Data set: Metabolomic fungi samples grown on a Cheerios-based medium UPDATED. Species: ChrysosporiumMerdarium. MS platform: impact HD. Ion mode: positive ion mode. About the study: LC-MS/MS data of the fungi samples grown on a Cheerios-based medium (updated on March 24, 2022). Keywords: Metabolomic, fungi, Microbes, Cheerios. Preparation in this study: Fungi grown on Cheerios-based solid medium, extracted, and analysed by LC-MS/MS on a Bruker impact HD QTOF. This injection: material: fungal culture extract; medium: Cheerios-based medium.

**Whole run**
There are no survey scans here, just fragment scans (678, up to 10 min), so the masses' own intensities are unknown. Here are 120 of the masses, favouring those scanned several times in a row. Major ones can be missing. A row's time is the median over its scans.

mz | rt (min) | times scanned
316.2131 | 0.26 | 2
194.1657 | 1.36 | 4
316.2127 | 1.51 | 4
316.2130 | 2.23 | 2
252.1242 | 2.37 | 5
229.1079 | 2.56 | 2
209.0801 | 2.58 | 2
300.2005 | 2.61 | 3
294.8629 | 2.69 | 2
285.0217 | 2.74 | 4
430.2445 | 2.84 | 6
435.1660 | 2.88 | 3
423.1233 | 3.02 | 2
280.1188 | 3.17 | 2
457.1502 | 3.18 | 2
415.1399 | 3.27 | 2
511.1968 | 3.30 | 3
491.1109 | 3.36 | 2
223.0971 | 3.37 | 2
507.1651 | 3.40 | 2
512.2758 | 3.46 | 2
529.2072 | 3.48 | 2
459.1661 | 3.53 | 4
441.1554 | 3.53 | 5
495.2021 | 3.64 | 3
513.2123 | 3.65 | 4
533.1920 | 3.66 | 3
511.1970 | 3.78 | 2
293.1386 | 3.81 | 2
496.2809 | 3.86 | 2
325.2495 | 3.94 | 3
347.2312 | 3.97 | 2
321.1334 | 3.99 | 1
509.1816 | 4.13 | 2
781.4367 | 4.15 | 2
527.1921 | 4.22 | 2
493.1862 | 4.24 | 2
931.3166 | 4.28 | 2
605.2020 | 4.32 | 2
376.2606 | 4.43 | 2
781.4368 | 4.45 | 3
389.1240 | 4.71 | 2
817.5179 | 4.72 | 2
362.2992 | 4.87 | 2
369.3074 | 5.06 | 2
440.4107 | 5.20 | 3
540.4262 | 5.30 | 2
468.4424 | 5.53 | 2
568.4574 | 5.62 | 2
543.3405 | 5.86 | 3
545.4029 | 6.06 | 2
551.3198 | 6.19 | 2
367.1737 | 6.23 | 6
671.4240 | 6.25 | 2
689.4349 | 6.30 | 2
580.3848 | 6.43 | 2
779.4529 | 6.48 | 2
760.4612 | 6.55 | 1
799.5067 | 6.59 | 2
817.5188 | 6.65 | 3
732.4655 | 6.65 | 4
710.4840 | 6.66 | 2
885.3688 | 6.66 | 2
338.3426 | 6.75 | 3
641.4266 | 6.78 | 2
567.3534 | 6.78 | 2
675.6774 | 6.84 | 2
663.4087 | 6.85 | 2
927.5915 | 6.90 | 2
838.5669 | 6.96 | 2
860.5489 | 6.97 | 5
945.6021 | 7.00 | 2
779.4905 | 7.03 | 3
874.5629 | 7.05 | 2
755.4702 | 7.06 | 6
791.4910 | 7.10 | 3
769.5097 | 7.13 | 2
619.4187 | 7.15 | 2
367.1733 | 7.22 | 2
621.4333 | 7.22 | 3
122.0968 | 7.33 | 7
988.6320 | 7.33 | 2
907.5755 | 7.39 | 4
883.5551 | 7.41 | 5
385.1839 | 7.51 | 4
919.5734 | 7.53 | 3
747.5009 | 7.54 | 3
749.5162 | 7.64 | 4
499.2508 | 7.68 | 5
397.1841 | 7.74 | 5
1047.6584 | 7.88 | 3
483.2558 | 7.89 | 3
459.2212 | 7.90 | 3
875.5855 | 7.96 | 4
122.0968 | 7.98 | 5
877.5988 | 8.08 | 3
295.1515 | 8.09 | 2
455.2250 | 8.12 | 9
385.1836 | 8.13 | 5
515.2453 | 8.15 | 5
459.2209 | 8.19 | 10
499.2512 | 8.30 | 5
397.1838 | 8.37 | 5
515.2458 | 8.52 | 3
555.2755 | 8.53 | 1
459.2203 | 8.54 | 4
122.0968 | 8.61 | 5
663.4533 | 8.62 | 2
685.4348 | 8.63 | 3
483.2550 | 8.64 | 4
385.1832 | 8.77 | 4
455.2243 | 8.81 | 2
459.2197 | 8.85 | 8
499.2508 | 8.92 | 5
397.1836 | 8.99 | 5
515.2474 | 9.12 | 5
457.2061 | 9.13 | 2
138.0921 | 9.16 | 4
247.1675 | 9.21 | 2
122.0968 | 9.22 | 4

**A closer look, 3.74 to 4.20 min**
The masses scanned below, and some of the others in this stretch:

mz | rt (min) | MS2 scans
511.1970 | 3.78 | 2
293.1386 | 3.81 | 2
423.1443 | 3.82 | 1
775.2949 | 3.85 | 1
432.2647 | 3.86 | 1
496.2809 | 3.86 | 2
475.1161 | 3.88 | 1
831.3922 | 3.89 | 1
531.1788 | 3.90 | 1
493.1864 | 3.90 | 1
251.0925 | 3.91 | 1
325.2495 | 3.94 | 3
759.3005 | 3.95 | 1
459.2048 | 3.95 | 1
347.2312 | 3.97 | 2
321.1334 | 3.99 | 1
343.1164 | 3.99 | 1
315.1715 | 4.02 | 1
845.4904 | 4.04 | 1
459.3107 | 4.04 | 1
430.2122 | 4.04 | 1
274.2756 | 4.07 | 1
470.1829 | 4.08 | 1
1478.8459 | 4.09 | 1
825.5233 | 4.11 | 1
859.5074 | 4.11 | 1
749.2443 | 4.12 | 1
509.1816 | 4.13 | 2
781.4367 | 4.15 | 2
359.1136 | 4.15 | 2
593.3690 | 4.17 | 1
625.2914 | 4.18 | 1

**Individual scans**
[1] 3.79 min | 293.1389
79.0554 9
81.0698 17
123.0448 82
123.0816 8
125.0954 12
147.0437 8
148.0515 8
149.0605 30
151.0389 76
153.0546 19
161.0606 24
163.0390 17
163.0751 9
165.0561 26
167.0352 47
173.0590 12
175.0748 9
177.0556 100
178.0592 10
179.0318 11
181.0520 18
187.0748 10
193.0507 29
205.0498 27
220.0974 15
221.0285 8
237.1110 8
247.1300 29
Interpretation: Tentative: curvularin (C16H20O5, [M+H]+), CC1CCCCCC(=O)c2c(O)cc(O)cc2CC(=O)O1, or a close isomer.
Peaks:
- 205.0498 C11H9O4+ (C5H12O lost)
- 193.0507 C10H9O4+
- 187.0748 C12H11O2+
- 177.0556 C10H9O3+
- 167.0352 C8H7O4+
- 165.0561 C9H9O3+
- 163.0390 C9H7O3+
- 161.0606 C10H9O2+
- 153.0546 C8H9O3+
- 151.0389 C8H7O3+
- 149.0605 C9H9O2+
- 147.0437 C9H7O2+
- 125.0954 C8H13O+
- 81.0698 C6H9+
- 79.0554 C6H7+

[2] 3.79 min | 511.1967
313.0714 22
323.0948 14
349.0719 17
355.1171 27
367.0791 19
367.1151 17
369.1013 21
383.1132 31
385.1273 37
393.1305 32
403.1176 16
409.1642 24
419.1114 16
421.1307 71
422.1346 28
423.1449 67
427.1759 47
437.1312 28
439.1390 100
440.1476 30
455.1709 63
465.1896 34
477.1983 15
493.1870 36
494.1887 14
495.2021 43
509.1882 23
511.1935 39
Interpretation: Ion formula probably C28H31O9+.
Peaks:
- 493.1870 C28H29O8+ (H2O lost)
- 465.1896 C27H29O7+ (CH2O2 lost)
- 455.1709 C25H27O8+ (C3H4O lost)
- 440.1476 C24H24O8+•
- 439.1390 C24H23O8+ (C4H8O lost)
- 427.1759 C24H27O7+ (C4H4O2 lost)
- 423.1449 C24H23O7+ (C4H8O2 lost)
- 421.1307 C24H21O7+ (C4H10O2 lost)
- 409.1642 C24H25O6+
- 385.1273 C21H21O7+
- 383.1132 C21H19O7+
- 355.1171 C20H19O6+
- 349.0719 C20H13O6+
- 313.0714 C17H13O6+

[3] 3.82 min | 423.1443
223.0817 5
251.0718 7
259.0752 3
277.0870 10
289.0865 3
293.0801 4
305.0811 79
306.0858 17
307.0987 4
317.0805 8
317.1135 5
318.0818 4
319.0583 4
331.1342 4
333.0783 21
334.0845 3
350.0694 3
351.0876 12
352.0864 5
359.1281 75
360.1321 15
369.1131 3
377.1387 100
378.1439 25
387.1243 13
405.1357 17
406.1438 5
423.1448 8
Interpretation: C24H23O7+; most likely C24H22O7 as [M+H]+. No structure assigned.
Peaks:
- 423.1448 precursor
- 405.1357 C24H21O6+ (H2O lost)
- 387.1243 C24H19O5+ (2 H2O lost)
- 377.1387 C23H21O5+ (CH2O2 lost)
- 359.1281 C23H19O4+ (CH2O2 + H2O lost)
- 351.0876 C20H15O6+ (C4H8O lost)
- 333.0783 C20H13O5+ (C4H10O2 lost)
- 317.0805 C20H13O4+
- 307.0987 C19H15O4+
- 305.0811 C19H13O4+
- 293.0801 C18H13O4+
- 277.0870 C18H13O3+
- 251.0718 C16H11O3+
- 223.0817 C8H15O7+

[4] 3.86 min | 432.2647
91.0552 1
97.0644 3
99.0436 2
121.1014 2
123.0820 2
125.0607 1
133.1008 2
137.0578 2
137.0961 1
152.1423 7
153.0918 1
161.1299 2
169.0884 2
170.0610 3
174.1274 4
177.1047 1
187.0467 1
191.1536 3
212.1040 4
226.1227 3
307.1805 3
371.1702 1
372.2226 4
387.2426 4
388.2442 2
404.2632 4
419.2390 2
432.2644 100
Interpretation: Precursor loses CH3NO to 387.2426. Fragments with one fitting formula: 125.0607 C7H9O2+, 121.1014 C9H13+, 91.0552 C7H7+. No formula scored well. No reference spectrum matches.

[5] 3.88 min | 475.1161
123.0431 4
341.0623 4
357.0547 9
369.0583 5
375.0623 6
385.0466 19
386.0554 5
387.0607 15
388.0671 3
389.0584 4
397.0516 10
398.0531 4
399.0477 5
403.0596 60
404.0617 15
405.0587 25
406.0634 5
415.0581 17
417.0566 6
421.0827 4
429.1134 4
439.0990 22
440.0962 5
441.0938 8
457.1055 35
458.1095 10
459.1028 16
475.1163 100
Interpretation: Ion formula probably C24H24ClO8+.
Peaks:
- 475.1163 precursor
- 457.1055 C24H22ClO7+ (H2O lost)
- 429.1134 C23H22ClO6+ (CH2O2 lost)
- 421.0827 C24H18ClO5+ (3 H2O lost)
- 415.0581 C21H16ClO7+ (C3H8O lost)
- 403.0596 C20H16ClO7+ (C4H8O lost)
- 389.0584 C23H14ClO4+
- 385.0466 C20H14ClO6+ (C4H10O2 lost)
- 375.0623 C19H16ClO6+
- 357.0547 C19H14ClO5+

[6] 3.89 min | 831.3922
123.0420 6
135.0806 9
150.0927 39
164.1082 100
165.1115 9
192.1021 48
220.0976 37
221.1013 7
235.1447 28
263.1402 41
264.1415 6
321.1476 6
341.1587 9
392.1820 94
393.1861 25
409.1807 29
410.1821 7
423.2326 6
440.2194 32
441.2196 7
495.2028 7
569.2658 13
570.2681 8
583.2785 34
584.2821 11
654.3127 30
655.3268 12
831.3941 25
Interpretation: Fragments with one fitting formula: 164.1082 C10H14NO+, 150.0927 C9H12NO+. No formula scored well. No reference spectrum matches.

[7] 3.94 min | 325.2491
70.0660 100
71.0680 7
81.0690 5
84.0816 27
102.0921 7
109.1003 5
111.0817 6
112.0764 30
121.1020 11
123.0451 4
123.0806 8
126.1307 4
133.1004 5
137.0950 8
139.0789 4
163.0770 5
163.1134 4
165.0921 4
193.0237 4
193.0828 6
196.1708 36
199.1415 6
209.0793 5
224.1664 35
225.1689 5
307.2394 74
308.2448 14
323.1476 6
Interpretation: C18H33N2O3+; most likely C18H32N2O3 as [M+H]+. No structure assigned. Class: Carboxylic acids and derivatives.
Candidates for C18H32N2O3 [M+H]+, with the chance of each:
- CCCCCCCC(=O)N1CCCC1C(=O)N1CCCC1CO (in silico): 0.14
- not listed: 0.86
Peaks:
- 307.2394 C18H31N2O2+ (H2O lost)
- 224.1664 C13H22NO2+
- 196.1708 C12H22NO+
- 165.0921 C10H13O2+
- 123.0806 C8H11O+
- 121.1020 C9H13+
- 112.0764 C6H10NO+
- 111.0817 C7H11O+
- 102.0921 C5H12NO+
- 84.0816 C5H10N+
- 70.0660 C4H8N+

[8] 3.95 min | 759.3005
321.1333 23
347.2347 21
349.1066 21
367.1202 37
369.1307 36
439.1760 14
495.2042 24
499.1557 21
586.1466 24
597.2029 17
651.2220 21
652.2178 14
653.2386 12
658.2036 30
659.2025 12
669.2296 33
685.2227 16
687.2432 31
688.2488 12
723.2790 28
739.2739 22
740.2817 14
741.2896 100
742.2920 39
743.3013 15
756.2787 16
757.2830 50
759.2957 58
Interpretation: Precursor loses H2O to 741.2896, 2 H2O to 723.2790. Candidate ion formulas, none certain: C37H47N2O15+ 0.17. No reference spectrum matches.

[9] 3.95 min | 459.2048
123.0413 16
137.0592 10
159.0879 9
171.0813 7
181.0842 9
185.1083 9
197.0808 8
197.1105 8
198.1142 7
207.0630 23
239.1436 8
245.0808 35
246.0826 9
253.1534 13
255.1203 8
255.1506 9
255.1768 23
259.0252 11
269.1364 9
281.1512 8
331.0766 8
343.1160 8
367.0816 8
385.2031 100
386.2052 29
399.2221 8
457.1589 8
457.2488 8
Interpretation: Precursor loses C2H2O3 to 385.2031. No formula scored well. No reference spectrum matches.

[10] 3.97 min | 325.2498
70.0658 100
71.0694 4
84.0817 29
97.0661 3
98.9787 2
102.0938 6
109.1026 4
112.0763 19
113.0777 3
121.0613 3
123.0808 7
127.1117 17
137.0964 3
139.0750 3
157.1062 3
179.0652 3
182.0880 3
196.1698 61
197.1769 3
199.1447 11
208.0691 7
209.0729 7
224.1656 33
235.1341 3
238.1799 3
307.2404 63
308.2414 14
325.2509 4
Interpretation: C18H33N2O3+; most likely C18H32N2O3 as [M+H]+. No structure assigned. Class: Carboxylic acids and derivatives.
Candidates for C18H32N2O3 [M+H]+, with the chance of each:
- CCCCCCCC(=O)N1CCCC1C(=O)N1CCCC1CO (in silico): 0.14
- not listed: 0.86
Peaks:
- 325.2509 precursor
- 307.2404 C18H31N2O2+ (H2O lost)
- 224.1656 C13H22NO2+
- 199.1447 C10H19N2O2+
- 196.1698 C12H22NO+
- 127.1117 C8H15O+
- 123.0808 C8H11O+
- 112.0763 C6H10NO+
- 109.1026 C8H13+
- 84.0817 C5H10N+
- 70.0658 C4H8N+

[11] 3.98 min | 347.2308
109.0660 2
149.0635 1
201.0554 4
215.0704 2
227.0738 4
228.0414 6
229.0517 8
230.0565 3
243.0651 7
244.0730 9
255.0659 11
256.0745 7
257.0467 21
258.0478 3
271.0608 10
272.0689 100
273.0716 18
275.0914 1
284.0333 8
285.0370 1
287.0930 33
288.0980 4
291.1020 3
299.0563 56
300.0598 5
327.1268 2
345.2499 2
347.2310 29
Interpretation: Appears at about the same time as scan 7, and the two masses fit one molecule, C18H32N2O3, as [M+H]+ there and [M+Na]+ here. So this ion is probably C18H32N2NaO3+.

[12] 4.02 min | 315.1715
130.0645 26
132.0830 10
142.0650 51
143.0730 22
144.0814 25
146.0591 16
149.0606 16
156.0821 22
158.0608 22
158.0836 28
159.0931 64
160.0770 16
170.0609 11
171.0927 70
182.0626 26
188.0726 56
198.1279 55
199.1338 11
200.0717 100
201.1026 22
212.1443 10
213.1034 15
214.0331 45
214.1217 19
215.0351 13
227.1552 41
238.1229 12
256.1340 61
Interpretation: C18H23N2O3+; most likely C18H22N2O3 as [M+H]+. No structure assigned.
Peaks:
- 256.1340 C16H18NO2+ (C2H5NO lost)
- 238.1229 C16H16NO+ (C2H7NO2 lost)
- 227.1552 C15H19N2+ (C3H4O3 lost)
- 213.1034 C13H13N2O+
- 212.1443 C15H18N+
- 201.1026 C12H13N2O+
- 200.0717 C12H10NO2+
- 198.1279 C14H16N+
- 171.0927 C11H11N2+
- 170.0609 C11H8NO+
- 160.0770 C10H10NO+
- 159.0931 C10H11N2+
- 158.0836 C10H10N2+•
- 158.0608 C10H8NO+
- 156.0821 C11H10N+
- 149.0606 C9H9O2+
- 144.0814 C10H10N+
- 143.0730 C10H9N+•
- 142.0650 C10H8N+
- 130.0645 C9H8N+

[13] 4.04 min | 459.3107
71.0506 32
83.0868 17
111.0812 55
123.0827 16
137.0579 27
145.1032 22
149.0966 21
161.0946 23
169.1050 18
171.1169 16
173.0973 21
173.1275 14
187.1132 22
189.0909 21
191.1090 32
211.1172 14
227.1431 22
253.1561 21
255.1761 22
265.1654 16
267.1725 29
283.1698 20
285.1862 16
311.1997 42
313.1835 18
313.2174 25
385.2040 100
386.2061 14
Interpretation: Fragments with one fitting formula: 171.1169 C13H15+, 111.0812 C7H11O+, 83.0868 C6H11+. No formula scored well. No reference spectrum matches.

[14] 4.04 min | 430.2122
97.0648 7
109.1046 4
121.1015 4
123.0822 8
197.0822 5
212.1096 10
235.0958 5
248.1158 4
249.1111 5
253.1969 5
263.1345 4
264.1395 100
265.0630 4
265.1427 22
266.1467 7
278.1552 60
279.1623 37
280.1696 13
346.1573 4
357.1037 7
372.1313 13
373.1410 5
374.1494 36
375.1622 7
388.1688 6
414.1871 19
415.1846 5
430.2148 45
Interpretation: C26H28N3O3+; most likely C26H27N3O3 as [M+H]+. No structure assigned.
Peaks:
- 430.2148 precursor
- 388.1688 C23H22N3O3+ (C3H6 lost)
- 374.1494 C22H20N3O3+ (C4H8 lost)
- 346.1573 C21H20N3O2+ (C5H8O lost)
- 280.1696 C19H22NO+
- 279.1623 C19H21NO+•
- 278.1552 C19H20NO+
- 265.0630 C15H9N2O3+
- 264.1395 C18H18NO+
- 121.1015 C9H13+
- 97.0648 C6H9O+

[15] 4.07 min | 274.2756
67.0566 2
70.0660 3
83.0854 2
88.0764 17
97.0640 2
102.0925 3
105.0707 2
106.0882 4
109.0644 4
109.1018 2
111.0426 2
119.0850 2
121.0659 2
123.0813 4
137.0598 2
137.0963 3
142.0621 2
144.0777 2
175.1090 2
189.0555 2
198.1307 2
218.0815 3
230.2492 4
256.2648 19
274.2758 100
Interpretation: Ion formula C16H36NO2+; adduct and structure open. Class: Fatty Acyls.
Peaks:
- 274.2758 precursor
- 256.2648 C16H34NO+ (H2O lost)
- 230.2492 C14H32NO+ (C2H4O lost)
- 109.1018 C8H13+
- 97.0640 C6H9O+
- 83.0854 C6H11+

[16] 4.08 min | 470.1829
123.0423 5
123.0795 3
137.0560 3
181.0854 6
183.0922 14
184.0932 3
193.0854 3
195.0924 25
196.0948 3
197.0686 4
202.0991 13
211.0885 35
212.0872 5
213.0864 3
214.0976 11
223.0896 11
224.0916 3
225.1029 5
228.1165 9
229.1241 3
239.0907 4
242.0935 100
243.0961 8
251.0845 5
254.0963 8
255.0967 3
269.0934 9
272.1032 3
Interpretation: C26H24N5O4+; most likely C26H23N5O4 as [M+H]+. No structure assigned. Class: Diazanaphthalenes.
Candidates for C26H23N5O4 [M+H]+, with the chance of each:
- Fumiquinazoline K, CN1C(=O)C2CC3(O)c4ccccc4N4C(=O)C5(CC5)N(CC1c1nc5ccccc5c(=O)n12)C43: 0.24
- C=C1c2nc3ccccc3c(=O)n2C(CC2(O)c3ccccc3N3C(=O)C4(CC4)NC32)C(=O)N1C (in silico): 0.03
- not listed: 0.73
Peaks:
- 269.0934 C15H13N2O3+
- 254.0963 C19H12N+
- 242.0935 C13H12N3O2+
- 225.1029 C14H13N2O+
- 214.0976 C12H12N3O+
- 211.0885 C13H11N2O+
- 202.0991 C11H12N3O+
- 195.0924 C13H11N2+
- 183.0922 C12H11N2+

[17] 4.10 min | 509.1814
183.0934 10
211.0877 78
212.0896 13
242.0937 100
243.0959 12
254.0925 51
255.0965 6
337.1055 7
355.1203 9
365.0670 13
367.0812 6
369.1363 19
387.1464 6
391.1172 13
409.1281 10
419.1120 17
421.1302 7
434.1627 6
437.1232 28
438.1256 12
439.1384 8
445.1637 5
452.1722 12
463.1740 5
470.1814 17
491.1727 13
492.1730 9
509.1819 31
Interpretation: Ion formula probably C28H29O9+. This scan alone may not settle the call.
Peaks:
- 509.1819 precursor
- 491.1727 C28H27O8+ (H2O lost)
- 463.1740 C27H27O7+ (CH2O2 lost)
- 445.1637 C27H25O6+ (CH2O2 + H2O lost)
- 439.1384 C24H23O8+ (C4H6O lost)
- 437.1232 C24H21O8+ (C4H8O lost)
- 421.1302 C24H21O7+ (C4H8O2 lost)
- 419.1120 C24H19O7+ (C4H10O2 lost)
- 409.1281 C23H21O7+
- 391.1172 C23H19O6+
- 387.1464 C21H23O7+
- 369.1363 C21H21O6+
- 367.0812 C20H15O7+
- 365.0670 C20H13O7+
- 355.1203 C20H19O6+
- 242.0937 C15H14O3+•

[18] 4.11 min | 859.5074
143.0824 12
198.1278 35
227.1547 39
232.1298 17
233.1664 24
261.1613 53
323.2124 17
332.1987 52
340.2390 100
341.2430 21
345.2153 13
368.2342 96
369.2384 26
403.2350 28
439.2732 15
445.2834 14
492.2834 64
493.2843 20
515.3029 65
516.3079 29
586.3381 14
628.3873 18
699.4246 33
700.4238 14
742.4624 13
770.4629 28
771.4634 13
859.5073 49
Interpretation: No formula scored well. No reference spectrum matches.

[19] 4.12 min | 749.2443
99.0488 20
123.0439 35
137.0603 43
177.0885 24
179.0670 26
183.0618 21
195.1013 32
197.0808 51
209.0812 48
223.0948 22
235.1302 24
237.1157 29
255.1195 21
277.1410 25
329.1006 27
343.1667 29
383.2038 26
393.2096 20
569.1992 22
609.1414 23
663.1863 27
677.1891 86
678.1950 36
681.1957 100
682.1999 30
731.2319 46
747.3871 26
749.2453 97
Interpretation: Precursor loses H2O to 731.2319. Candidate ion formulas, none certain: C34H41N2O17+ 0.12. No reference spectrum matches.

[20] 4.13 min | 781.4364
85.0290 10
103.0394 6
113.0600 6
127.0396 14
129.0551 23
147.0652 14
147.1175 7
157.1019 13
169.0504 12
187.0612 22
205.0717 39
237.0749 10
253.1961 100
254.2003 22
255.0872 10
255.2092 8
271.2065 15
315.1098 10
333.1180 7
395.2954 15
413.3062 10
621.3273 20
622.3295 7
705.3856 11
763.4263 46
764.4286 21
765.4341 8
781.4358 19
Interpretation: C41H65O14+; most likely C41H64O14 as [M+H]+. No structure assigned. Class: Steroids and steroid derivatives.
Peaks:
- 781.4358 precursor
- 763.4263 C41H63O13+ (H2O lost)
- 705.3856 C38H57O12+ (C3H8O2 lost)
- 621.3273 C33H49O11+
- 413.3062 C27H41O3+
- 395.2954 C27H39O2+
- 333.1180 C14H21O9+
- 315.1098 C14H19O8+
- 271.2065 C19H27O+
- 255.0872 C12H15O6+
- 253.1961 C19H25+
- 237.0749 C12H13O5+
- 205.0717 C8H13O6+
- 187.0612 C8H11O5+
- 169.0504 C8H9O4+
- 157.1019 C12H13+
- 147.1175 C11H15+
- 147.0652 C6H11O4+
- 129.0551 C6H9O3+
- 127.0396 C6H7O3+
- 113.0600 C6H9O2+
- 103.0394 C4H7O3+
- 85.0290 C4H5O2+

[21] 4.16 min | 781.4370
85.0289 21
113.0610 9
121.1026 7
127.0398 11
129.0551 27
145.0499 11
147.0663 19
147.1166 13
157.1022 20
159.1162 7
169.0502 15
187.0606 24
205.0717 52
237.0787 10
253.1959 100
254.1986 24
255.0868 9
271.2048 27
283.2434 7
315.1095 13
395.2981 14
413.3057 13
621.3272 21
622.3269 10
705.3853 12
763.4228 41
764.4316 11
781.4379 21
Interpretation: C41H65O14+; most likely C41H64O14 as [M+H]+. No structure assigned. Class: Steroids and steroid derivatives.
Peaks:
- 781.4379 precursor
- 764.4316 C41H64O13+•
- 705.3853 C38H57O12+ (C3H8O2 lost)
- 621.3272 C33H49O11+
- 413.3057 C27H41O3+
- 395.2981 C27H39O2+
- 315.1095 C14H19O8+
- 283.2434 C21H31+
- 271.2048 C19H27O+
- 255.0868 C12H15O6+
- 253.1959 C19H25+
- 205.0717 C8H13O6+
- 187.0606 C8H11O5+
- 169.0502 C8H9O4+
- 159.1162 C12H15+
- 157.1022 C12H13+
- 147.1166 C11H15+
- 147.0663 C6H11O4+
- 145.0499 C6H9O4+
- 129.0551 C6H9O3+
- 127.0398 C6H7O3+
- 121.1026 C9H13+
- 113.0610 C6H9O2+
- 85.0289 C4H5O2+

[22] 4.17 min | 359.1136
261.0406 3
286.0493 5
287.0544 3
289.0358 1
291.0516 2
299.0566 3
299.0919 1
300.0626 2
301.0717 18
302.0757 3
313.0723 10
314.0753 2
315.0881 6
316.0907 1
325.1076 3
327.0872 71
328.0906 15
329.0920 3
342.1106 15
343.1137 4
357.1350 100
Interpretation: C19H19O7+; most likely C19H18O7 as [M+H]+. No structure assigned.

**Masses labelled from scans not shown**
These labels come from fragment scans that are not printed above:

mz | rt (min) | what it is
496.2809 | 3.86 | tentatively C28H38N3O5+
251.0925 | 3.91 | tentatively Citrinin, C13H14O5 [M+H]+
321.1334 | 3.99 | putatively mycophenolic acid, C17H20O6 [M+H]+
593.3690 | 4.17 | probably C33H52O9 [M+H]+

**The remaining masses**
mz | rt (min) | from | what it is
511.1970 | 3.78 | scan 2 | tentatively C28H31O9+
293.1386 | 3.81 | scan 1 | tentatively curvularin or an isomer, C16H20O5 [M+H]+
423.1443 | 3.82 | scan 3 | probably C24H22O7 [M+H]+
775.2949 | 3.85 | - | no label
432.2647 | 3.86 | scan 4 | no label
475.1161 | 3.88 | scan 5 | tentatively C24H24ClO8+
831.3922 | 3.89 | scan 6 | no label
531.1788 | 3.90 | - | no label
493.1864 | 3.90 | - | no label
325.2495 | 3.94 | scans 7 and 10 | probably C18H32N2O3 [M+H]+
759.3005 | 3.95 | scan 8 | no label
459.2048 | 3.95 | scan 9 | no label
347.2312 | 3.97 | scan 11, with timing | probably [M+Na]+ of the molecule that gives 325.2495 (C18H32N2O3)
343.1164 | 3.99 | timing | probably [M+Na]+ of the molecule that gives 321.1334 (putatively mycophenolic acid)
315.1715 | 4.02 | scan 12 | probably C18H22N2O3 [M+H]+
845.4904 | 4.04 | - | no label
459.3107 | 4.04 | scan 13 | no label
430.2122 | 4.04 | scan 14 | probably C26H27N3O3 [M+H]+
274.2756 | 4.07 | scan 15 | C16H36NO2+
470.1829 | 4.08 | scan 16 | probably C26H23N5O4 [M+H]+
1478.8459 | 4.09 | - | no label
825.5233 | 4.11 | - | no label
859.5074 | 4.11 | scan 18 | no label
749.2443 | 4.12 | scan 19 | no label
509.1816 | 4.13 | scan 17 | tentatively C28H29O9+
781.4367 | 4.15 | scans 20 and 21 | probably C41H64O14 [M+H]+
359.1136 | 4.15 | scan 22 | probably C19H18O7 [M+H]+
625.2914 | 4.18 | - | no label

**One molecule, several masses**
- At 3.94 min, 2 masses probably come from one molecule, C18H32N2O3: 325.2495 [M+H]+ and 347.2312 [M+Na]+.
- At 3.99 min, 2 masses probably come from one molecule, putatively mycophenolic acid (C17H20O6): 321.1334 [M+H]+ and 343.1164 [M+Na]+.